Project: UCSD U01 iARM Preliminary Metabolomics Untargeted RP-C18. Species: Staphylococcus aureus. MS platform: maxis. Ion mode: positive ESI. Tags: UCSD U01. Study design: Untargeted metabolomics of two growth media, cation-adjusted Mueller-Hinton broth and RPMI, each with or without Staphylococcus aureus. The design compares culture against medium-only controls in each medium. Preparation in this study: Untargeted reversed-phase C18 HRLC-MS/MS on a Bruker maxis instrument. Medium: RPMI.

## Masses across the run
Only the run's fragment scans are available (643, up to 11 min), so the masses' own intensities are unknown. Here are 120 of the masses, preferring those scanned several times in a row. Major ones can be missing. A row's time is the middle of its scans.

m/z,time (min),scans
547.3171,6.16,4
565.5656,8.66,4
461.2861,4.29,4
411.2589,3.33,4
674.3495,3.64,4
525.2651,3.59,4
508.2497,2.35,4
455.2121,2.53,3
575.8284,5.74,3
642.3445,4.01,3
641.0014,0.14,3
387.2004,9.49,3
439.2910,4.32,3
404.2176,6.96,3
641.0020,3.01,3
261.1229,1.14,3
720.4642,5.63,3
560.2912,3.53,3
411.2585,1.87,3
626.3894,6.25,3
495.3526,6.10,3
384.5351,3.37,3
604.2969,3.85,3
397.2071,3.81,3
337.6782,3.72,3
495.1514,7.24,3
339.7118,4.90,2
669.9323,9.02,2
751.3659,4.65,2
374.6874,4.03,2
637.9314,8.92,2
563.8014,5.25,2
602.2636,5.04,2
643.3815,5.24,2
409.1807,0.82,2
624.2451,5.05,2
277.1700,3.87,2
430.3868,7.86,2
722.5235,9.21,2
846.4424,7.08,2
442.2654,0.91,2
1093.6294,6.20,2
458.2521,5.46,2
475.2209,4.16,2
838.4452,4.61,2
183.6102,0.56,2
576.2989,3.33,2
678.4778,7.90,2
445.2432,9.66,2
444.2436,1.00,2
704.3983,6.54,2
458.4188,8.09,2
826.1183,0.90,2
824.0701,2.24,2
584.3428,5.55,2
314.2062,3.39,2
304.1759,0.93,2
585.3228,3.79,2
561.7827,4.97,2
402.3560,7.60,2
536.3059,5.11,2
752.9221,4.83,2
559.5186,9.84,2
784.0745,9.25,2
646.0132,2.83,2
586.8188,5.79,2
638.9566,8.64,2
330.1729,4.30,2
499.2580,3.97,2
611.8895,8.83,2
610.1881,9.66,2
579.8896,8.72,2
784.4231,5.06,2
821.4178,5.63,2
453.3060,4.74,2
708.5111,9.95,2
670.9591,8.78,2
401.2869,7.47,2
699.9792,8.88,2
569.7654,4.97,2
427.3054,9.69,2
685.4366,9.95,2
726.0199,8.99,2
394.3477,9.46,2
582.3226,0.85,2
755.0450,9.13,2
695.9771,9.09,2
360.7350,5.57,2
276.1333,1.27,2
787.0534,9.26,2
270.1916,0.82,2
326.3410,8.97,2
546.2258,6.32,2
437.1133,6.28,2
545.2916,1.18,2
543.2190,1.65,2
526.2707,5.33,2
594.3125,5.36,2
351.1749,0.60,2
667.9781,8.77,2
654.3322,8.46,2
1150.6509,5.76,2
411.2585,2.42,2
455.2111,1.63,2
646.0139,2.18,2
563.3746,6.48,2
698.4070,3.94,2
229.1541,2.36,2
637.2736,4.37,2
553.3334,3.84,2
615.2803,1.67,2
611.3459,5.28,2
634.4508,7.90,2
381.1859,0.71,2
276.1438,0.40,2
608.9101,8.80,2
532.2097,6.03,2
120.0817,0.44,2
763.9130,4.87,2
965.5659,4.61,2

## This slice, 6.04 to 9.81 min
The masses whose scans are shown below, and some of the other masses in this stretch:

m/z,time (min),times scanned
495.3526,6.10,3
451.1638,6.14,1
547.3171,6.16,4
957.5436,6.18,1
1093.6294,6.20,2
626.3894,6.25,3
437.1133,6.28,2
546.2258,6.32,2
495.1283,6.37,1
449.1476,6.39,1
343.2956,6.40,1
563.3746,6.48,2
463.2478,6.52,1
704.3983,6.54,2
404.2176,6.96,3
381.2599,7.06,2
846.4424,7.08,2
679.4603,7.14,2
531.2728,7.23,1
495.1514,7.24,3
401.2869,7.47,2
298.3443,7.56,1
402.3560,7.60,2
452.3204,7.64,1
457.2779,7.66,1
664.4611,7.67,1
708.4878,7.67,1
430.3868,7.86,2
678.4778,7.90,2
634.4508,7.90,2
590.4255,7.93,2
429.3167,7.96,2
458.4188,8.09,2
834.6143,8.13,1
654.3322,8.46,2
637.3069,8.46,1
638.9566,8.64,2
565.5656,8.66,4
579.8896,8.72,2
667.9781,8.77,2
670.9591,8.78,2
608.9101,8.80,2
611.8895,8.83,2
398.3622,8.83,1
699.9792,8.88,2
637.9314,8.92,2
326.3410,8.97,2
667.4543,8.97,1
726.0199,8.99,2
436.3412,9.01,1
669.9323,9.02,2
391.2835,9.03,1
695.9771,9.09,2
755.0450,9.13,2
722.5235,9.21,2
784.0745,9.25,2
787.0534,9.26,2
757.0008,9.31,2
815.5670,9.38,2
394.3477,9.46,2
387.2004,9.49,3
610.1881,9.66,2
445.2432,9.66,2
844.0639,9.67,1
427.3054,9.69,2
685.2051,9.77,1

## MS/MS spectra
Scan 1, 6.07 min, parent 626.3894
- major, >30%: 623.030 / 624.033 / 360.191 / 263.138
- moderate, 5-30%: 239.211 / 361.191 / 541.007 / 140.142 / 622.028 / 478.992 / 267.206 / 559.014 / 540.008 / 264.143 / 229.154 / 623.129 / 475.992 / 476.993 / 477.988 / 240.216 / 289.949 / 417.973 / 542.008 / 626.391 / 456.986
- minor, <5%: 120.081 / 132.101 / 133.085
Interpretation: Tentative composition C34H52N5O6+. Much of the strong signal is not assigned to this ion.

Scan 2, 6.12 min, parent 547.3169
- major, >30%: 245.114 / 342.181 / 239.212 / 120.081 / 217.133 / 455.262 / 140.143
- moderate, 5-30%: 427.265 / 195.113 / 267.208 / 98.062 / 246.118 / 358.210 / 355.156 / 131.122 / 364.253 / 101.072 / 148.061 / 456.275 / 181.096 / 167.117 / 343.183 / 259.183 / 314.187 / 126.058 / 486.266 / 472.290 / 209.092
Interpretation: By mass alone: 140.143 C9H18N+, 101.072 C4H9N2O+.

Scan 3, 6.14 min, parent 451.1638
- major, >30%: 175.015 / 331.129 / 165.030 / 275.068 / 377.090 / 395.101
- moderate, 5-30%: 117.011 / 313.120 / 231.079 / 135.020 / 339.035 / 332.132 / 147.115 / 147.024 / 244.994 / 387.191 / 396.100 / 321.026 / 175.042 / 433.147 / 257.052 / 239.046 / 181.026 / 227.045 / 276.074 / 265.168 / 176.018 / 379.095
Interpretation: Tentative composition C19H33O8P2+. Estimated probability 0.61.
Fragment ions:
  135.020 C4H8O3P+
  165.030 C5H10O4P+
  175.015 C6H8O4P+
  175.042 C10H7O3+
  181.026 C5H10O5P+
  227.045 C10H12O4P+
  257.052 C11H15O3P2+
  313.120 C15H22O5P+
  377.090 C15H23O7P2+ (C4H10O lost)
  395.101 C15H25O8P2+ (C4H8 lost)

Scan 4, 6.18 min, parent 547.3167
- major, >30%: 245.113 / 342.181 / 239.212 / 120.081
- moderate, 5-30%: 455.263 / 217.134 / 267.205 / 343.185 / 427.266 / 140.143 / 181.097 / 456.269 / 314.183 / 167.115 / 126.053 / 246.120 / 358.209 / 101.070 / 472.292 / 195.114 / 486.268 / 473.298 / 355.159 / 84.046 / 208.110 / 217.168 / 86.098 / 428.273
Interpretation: By mass alone: 140.143 C9H18N+, 101.070 C4H9N2O+, 86.098 C5H12N+, 84.046 C4H6NO+.

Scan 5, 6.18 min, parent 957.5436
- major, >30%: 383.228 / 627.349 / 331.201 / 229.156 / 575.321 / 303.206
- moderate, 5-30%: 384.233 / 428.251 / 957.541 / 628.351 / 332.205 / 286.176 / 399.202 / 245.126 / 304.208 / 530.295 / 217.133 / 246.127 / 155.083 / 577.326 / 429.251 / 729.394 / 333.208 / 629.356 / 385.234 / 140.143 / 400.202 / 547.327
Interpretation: Ion C51H73N8O10+, likely [M+H]+ of C51H72N8O10; structure open. Estimated probability 0.81.
Fragment ions:
  140.143 C9H18N+
  155.083 C7H11N2O2+
  217.133 C13H17N2O+
  229.156 C11H21N2O3+
  957.541 precursor

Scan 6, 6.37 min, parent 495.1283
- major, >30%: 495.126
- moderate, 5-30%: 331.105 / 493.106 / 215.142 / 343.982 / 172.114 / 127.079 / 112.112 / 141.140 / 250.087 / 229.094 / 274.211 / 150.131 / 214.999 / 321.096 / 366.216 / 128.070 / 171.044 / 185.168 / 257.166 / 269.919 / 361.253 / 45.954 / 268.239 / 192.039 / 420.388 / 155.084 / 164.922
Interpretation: By mass alone: 141.140 C8H17N2+, 112.112 C7H14N+.

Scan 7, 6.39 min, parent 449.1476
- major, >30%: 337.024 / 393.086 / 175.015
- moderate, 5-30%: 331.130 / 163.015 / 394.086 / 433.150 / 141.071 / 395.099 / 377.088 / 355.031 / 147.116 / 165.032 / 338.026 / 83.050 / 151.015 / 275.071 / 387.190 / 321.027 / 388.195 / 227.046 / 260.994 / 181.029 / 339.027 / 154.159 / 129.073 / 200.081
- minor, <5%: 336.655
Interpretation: Neutral losses: C4H8 to 393.086. By mass alone: 154.159 C10H20N+. Tentative formulas, best first: C21H26N2O7P+ 0.10.

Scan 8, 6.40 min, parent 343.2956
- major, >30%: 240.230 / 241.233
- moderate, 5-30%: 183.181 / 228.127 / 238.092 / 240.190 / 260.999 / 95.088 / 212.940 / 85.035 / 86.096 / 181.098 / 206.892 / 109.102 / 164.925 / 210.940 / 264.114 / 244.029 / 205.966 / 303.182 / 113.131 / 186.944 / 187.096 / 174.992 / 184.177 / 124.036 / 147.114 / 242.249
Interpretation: Tentative composition C19H39N2O3+. Much of the strong signal is not assigned to this ion.

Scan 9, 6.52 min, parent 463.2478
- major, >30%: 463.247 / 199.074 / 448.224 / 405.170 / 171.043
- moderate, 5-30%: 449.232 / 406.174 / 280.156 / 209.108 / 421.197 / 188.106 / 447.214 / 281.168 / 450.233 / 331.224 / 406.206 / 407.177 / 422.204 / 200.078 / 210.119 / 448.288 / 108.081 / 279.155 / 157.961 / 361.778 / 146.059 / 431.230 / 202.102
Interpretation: Tentative formulas, best first: C21H39N2O7S+ 0.09.

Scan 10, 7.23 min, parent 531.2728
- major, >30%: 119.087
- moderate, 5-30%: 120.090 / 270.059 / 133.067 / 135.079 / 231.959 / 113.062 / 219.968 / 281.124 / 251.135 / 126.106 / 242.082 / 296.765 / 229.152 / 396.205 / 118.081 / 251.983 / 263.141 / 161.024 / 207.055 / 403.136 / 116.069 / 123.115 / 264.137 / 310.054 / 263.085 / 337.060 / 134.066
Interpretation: By mass alone: 116.069 C5H10NO2+, 113.062 C6H9O2+.

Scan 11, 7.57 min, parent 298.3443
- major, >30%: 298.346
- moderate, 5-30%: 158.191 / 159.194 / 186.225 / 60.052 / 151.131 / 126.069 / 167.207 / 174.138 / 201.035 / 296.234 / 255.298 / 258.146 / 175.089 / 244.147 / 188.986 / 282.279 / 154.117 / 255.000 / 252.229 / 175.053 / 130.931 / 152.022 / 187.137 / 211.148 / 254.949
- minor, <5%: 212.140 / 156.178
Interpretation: Tentative composition C20H44N+. This scan alone may not settle the call.

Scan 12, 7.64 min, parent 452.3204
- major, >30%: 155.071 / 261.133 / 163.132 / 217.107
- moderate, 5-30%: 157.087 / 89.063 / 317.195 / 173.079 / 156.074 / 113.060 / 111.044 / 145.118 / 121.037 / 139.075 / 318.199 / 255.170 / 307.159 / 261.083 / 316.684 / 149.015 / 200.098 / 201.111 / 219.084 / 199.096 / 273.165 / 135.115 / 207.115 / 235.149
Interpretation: [M+NH4]+ of C22H42O8; a weak lead is Bis[2-(2-butoxyethoxy)ethyl] hexandioate, CCCCOCCOCCOC(=O)CCCCC(=O)OCCOCCOCCCC or something close to it. Estimated probability 0.63.
Possible structures for C22H42O8 [M+NH4]+ (probability):
  Bis[2-(2-butoxyethoxy)ethyl] hexandioate, CCCCOCCOCCOC(=O)CCCCC(=O)OCCOCCOCCCC: 35%
  something else: 65%
Fragment ions:
  111.044 C6H7O2+
  113.060 C6H9O2+
  139.075 C8H11O2+
  155.071 C8H11O3+
  157.087 C8H13O3+
  163.132 C8H19O3+
  199.096 C10H15O4+
  201.111 C10H17O4+
  217.107 C10H17O5+
  235.149 C18H19+

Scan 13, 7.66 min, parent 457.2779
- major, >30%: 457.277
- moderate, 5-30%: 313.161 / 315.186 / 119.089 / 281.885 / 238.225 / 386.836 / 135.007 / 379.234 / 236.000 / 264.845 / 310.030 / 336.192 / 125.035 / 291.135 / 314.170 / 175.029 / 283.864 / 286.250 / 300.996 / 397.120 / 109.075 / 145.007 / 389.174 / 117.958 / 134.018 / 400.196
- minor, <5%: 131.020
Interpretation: Appears at about the same time as scan 12, and together they fit one molecule, C22H42O8, as [M+NH4]+ there and [M+Na]+ here. The ion is then C22H42NaO8+.

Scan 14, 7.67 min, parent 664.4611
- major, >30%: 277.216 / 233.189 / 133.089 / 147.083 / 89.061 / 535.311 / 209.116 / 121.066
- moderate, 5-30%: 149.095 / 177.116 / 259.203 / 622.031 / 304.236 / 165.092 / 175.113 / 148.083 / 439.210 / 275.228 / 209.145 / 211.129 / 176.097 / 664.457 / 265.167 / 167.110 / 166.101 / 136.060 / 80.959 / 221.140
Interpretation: Ion formula C34H66NO11+; adduct and structure open. This scan alone may not settle the call. Estimated probability 0.94.
Fragment ions:
  89.061 C4H9O2+
  121.066 C8H9O+
  147.083 C10H11O+
  149.095 C10H13O+
  165.092 C10H13O2+
  175.113 C12H15O+
  209.116 C12H17O3+
  221.140 C10H21O5+
  233.189 C16H25O+
  265.167 C12H25O6+
  277.216 C18H29O2+
  535.311 C26H47O11+

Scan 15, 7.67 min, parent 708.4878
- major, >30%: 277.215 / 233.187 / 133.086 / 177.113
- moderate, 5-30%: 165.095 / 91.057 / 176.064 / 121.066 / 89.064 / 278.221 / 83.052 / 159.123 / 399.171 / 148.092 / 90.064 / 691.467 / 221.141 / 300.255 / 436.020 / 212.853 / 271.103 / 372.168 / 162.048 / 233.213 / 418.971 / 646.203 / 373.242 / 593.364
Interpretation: Tentative composition C36H70NO12+. Estimated probability 0.58.
Possible structures for C36H66O12 [M+NH4]+ (probability):
  CCCCCCCCc1ccc(OCCOCCOCCOCCOCCOCCOCCOCCOCCOCCOCCO)cc1: 6%
  Octoxynol-11, CC(C)(C)CC(C)(C)c1ccc(OCCOCCOCCOCCOCCOCCOCCOCCOCCOCCOCCO)cc1: 5%
  something else: 89%
Fragment ions:
  121.066 C8H9O+
  133.086 C6H13O3+
  177.113 C8H17O4+
  221.141 C10H21O5+
  233.213 C13H29O3+
  271.103 C9H19O9+
  277.215 C18H29O2+
  300.255 C17H34NO3+
  372.168 C17H26NO8+
  691.467 C36H67O12+ (NH3 lost)

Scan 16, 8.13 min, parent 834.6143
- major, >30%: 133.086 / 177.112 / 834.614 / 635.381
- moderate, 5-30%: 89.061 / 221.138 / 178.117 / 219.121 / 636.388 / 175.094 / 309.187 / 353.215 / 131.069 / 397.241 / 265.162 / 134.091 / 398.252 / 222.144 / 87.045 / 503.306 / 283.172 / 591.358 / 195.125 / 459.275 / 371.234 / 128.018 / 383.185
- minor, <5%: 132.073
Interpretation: By mass alone: 89.061 C4H9O2+, 87.045 C4H7O2+.

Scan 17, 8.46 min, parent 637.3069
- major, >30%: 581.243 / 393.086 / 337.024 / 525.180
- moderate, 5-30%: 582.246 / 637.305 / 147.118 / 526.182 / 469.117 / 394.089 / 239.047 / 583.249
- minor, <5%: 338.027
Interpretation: Tentative composition C33H51O8P2+. Estimated probability 0.58.
Fragment ions:
  147.118 C11H15+
  393.086 C15H23O8P2+
  469.117 C21H27O8P2+
  525.180 C25H35O8P2+
  581.243 C29H43O8P2+ (C4H8 lost)
  637.305 precursor

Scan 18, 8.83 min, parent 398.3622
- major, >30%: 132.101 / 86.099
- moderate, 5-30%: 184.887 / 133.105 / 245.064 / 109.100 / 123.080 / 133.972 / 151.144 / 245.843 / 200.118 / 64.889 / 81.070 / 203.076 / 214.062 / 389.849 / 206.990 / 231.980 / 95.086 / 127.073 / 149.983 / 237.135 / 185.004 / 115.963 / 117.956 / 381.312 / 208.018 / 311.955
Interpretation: [M+H]+ of C24H47NO3; a weak lead is 4-methyl-2-(octadecanoylamino)pentanoic acid, CCCCCCCCCCCCCCCCCC(=O)NC(CC(C)C)C(=O)O or something close to it. Much of the strong signal is not assigned to this ion.

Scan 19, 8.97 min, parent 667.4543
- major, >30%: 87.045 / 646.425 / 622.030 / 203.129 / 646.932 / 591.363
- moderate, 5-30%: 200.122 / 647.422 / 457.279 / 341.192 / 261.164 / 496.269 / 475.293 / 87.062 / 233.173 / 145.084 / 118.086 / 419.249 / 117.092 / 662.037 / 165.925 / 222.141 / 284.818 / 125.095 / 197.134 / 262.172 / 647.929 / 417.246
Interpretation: By mass alone: 118.086 C5H12NO2+, 87.045 C4H7O2+.

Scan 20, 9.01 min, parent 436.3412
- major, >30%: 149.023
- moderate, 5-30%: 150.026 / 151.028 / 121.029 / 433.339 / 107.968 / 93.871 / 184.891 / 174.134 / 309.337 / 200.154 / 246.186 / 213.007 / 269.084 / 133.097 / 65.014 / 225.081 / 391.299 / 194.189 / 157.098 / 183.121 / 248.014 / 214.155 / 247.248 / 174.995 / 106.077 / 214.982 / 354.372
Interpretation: Tentative composition C26H46NO4+. Estimated probability 0.75.
Possible structures for C26H42O4 [M+NH4]+ (probability):
  Dinonyl phthalate, CCCCCCCCCOC(=O)c1ccccc1C(=O)OCCCCCCCCC: 14%
  Octyl decyl phthalate, CCCCCCCCCCOC(=O)c1ccccc1C(=O)OCCCCCCCC: 8%
  1-O-heptyl 2-O-undecyl benzene-1,2-dicarboxylate, CCCCCCCCCCCOC(=O)c1ccccc1C(=O)OCCCCCCC: 6%
  2-octadecoxycarbonylbenzoic acid, CCCCCCCCCCCCCCCCCCOC(=O)c1ccccc1C(=O)O: 6%
  something else: 66%
Fragment ions:
  121.029 C7H5O2+
  149.023 C8H5O3+
  194.189 C13H24N+
  246.186 C16H24NO+

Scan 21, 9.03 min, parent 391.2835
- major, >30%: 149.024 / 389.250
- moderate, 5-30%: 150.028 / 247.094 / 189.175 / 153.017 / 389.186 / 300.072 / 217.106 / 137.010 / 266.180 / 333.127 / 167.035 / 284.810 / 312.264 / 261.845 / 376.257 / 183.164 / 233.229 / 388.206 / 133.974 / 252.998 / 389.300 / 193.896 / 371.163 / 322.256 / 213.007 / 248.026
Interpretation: Ion C24H39O4+, likely [M+H]+ of C24H38O4; structure open. Estimated probability 0.87. Likely class: Benzene and substituted derivatives.
Possible structures for C24H38O4 [M+H]+ (probability):
  CCCCCCC(C)OC(=O)c1ccccc1C(=O)OC(C)CCCCCC: 6%
  2-O-octan-3-yl 1-O-octyl benzene-1,2-dicarboxylate, CCCCCCCCOC(=O)c1ccccc1C(=O)OC(CC)CCCCC: 4%
  something else: 90%
Fragment ions:
  149.024 C8H5O3+
  167.035 C8H7O4+
  233.229 C17H29+

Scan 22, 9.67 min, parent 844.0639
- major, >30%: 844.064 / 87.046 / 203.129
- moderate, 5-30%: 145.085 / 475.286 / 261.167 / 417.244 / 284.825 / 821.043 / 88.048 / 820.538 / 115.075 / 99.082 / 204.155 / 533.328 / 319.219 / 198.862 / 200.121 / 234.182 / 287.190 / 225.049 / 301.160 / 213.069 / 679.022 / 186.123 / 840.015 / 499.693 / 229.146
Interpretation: By mass alone: 99.082 C6H11O+, 87.046 C4H7O2+.

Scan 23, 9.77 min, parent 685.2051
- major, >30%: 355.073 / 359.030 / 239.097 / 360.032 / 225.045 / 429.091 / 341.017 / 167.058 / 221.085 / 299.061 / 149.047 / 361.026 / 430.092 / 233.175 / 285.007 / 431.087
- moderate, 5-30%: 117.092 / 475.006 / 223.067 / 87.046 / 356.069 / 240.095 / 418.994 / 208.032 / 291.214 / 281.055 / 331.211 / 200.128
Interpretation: Reads as siloxane background ion. Estimated probability 0.95.

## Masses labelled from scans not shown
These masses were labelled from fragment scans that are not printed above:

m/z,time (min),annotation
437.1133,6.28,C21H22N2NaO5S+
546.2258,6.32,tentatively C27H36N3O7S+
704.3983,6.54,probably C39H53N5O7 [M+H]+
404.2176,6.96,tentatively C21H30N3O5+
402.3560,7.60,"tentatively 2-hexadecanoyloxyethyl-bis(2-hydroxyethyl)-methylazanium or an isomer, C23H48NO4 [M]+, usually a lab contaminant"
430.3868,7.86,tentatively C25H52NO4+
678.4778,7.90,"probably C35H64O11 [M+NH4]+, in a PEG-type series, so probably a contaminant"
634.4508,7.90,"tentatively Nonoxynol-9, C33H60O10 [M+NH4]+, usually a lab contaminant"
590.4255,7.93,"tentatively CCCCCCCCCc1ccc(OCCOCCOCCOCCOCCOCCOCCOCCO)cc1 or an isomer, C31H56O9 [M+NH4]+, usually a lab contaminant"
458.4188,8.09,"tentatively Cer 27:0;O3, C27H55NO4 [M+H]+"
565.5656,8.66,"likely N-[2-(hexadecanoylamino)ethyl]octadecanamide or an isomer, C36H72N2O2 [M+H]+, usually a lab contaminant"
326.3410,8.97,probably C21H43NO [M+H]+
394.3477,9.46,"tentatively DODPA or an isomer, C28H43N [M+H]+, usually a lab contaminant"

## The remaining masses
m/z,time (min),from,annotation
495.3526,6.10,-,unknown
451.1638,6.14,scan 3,tentatively C19H33O8P2+
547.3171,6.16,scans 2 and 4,unknown
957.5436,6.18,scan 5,probably C51H72N8O10 [M+H]+
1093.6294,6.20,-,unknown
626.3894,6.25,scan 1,tentatively C34H52N5O6+ (the spectrum may be mixed)
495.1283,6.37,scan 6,unknown
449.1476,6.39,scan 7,unknown
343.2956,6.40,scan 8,tentatively C19H39N2O3+ (the spectrum may be mixed)
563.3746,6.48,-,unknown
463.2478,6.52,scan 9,unknown
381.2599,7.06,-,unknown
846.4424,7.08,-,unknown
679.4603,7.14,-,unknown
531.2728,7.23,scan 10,unknown
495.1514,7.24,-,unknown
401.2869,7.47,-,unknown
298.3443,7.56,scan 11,tentatively C20H44N+
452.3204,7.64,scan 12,"tentatively Bis[2-(2-butoxyethoxy)ethyl] hexandioate or an isomer, C22H42O8 [M+NH4]+, usually a lab contaminant"
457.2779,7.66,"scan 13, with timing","probably [M+Na]+ of the molecule that gives 452.3204 (tentatively Bis[2-(2-butoxyethoxy)ethyl] hexandioate or an isomer), usually a lab contaminant"
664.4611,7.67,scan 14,probably C34H66NO11+
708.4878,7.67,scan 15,tentatively C36H70NO12+
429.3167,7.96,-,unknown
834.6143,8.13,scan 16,unknown
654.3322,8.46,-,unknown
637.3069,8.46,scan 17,tentatively C33H51O8P2+
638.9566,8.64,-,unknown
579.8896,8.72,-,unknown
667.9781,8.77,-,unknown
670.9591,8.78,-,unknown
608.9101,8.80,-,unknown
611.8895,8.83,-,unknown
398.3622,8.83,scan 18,"tentatively 4-methyl-2-(octadecanoylamino)pentanoic acid or an isomer, C24H47NO3 [M+H]+ (the spectrum may be mixed)"
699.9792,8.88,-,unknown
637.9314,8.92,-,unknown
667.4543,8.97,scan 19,unknown
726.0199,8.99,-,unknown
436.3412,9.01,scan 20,tentatively C26H46NO4+
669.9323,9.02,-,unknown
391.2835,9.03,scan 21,probably C24H38O4 [M+H]+
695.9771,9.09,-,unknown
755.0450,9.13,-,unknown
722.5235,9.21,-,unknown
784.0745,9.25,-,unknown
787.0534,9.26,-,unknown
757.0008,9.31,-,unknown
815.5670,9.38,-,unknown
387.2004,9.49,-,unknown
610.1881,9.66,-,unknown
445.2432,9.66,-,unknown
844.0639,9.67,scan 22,unknown
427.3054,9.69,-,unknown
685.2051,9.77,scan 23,probably a siloxane background ion

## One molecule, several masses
- At 7.64 min, 2 masses probably come from one molecule, tentatively Bis[2-(2-butoxyethoxy)ethyl] hexandioate or an isomer (C22H42O8), usually a lab contaminant: 452.3204 [M+NH4]+ and 457.2779 [M+Na]+.